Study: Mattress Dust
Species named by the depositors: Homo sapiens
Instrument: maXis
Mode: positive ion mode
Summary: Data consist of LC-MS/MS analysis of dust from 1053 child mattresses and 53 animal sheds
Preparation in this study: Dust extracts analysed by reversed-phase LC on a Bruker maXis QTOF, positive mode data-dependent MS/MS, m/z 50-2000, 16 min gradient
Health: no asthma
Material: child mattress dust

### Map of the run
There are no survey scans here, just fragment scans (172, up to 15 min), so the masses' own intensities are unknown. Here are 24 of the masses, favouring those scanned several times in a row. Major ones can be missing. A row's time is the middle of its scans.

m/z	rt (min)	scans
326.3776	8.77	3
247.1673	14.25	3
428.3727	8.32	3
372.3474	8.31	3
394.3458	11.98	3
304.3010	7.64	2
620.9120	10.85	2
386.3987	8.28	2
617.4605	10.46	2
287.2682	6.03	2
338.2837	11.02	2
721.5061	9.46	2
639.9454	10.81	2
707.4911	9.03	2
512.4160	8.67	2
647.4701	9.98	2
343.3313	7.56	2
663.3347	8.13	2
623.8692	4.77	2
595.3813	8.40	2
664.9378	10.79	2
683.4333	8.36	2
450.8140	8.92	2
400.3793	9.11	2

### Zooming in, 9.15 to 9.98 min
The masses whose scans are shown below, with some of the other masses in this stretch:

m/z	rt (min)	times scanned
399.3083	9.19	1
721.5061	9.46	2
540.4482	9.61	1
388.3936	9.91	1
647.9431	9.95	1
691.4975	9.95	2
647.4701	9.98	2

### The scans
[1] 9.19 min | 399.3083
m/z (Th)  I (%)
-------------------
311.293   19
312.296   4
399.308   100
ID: [M+Na]+ of C21H44O5; a weak lead is 2-[2-[2-(2-tridecan-7-yloxyethoxy)ethoxy]ethoxy]ethanol, CCCCCCC(CCCCCC)OCCOCCOCCOCCO or something close to it. Estimated probability 0.52. Likely class: Organooxygen compounds. This ion alone may not settle the call.
Peak formulas, by exact mass: 311.293: C20H39O2+ | 399.308: C21H44NaO5+ precursor

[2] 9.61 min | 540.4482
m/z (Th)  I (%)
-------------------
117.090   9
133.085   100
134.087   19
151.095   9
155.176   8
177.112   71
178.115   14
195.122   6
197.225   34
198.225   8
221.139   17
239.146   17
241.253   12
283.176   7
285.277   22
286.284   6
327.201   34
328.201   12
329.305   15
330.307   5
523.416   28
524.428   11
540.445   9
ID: C28H62NO8+; most likely C28H58O8 as [M+NH4]+. No structure assigned. Estimated probability 0.85. Likely class: Organooxygen compounds. A better scan would help confirm this.
Chance of each structure for C28H58O8 [M+NH4]+: CCCCCCCCCCCCCCOCCOCCOCCOCCOCCOCCOCCO 36% | other 64%
Peak formulas, by exact mass: 117.090: C6H13O2+ | 151.095: C6H15O4+ | 195.122: C8H19O5+ | 197.225: C14H29+ | 241.253: C16H33O+ | 283.176: C12H27O7+ | 285.277: C18H37O2+ | 327.201: C14H31O8+ | 523.416: C28H59O8+ (NH3 lost) | 540.445: C28H62NO8+ precursor

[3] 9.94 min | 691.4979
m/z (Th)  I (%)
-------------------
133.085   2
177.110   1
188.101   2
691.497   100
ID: C35H72NaO11+; most likely C35H72O11 as [M+Na]+. No structure assigned. This ion alone may not settle the call. Estimated probability 0.77.

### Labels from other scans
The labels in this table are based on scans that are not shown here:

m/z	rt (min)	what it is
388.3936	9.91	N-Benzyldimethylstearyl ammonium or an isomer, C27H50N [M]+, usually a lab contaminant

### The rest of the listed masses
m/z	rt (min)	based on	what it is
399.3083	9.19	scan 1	tentatively 2-[2-[2-(2-tridecan-7-yloxyethoxy)ethoxy]ethoxy]ethanol or an isomer, C21H44O5 [M+Na]+, usually a lab contaminant
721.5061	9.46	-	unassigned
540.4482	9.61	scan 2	probably C28H58O8 [M+NH4]+
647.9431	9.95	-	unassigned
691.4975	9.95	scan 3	probably C35H72O11 [M+Na]+
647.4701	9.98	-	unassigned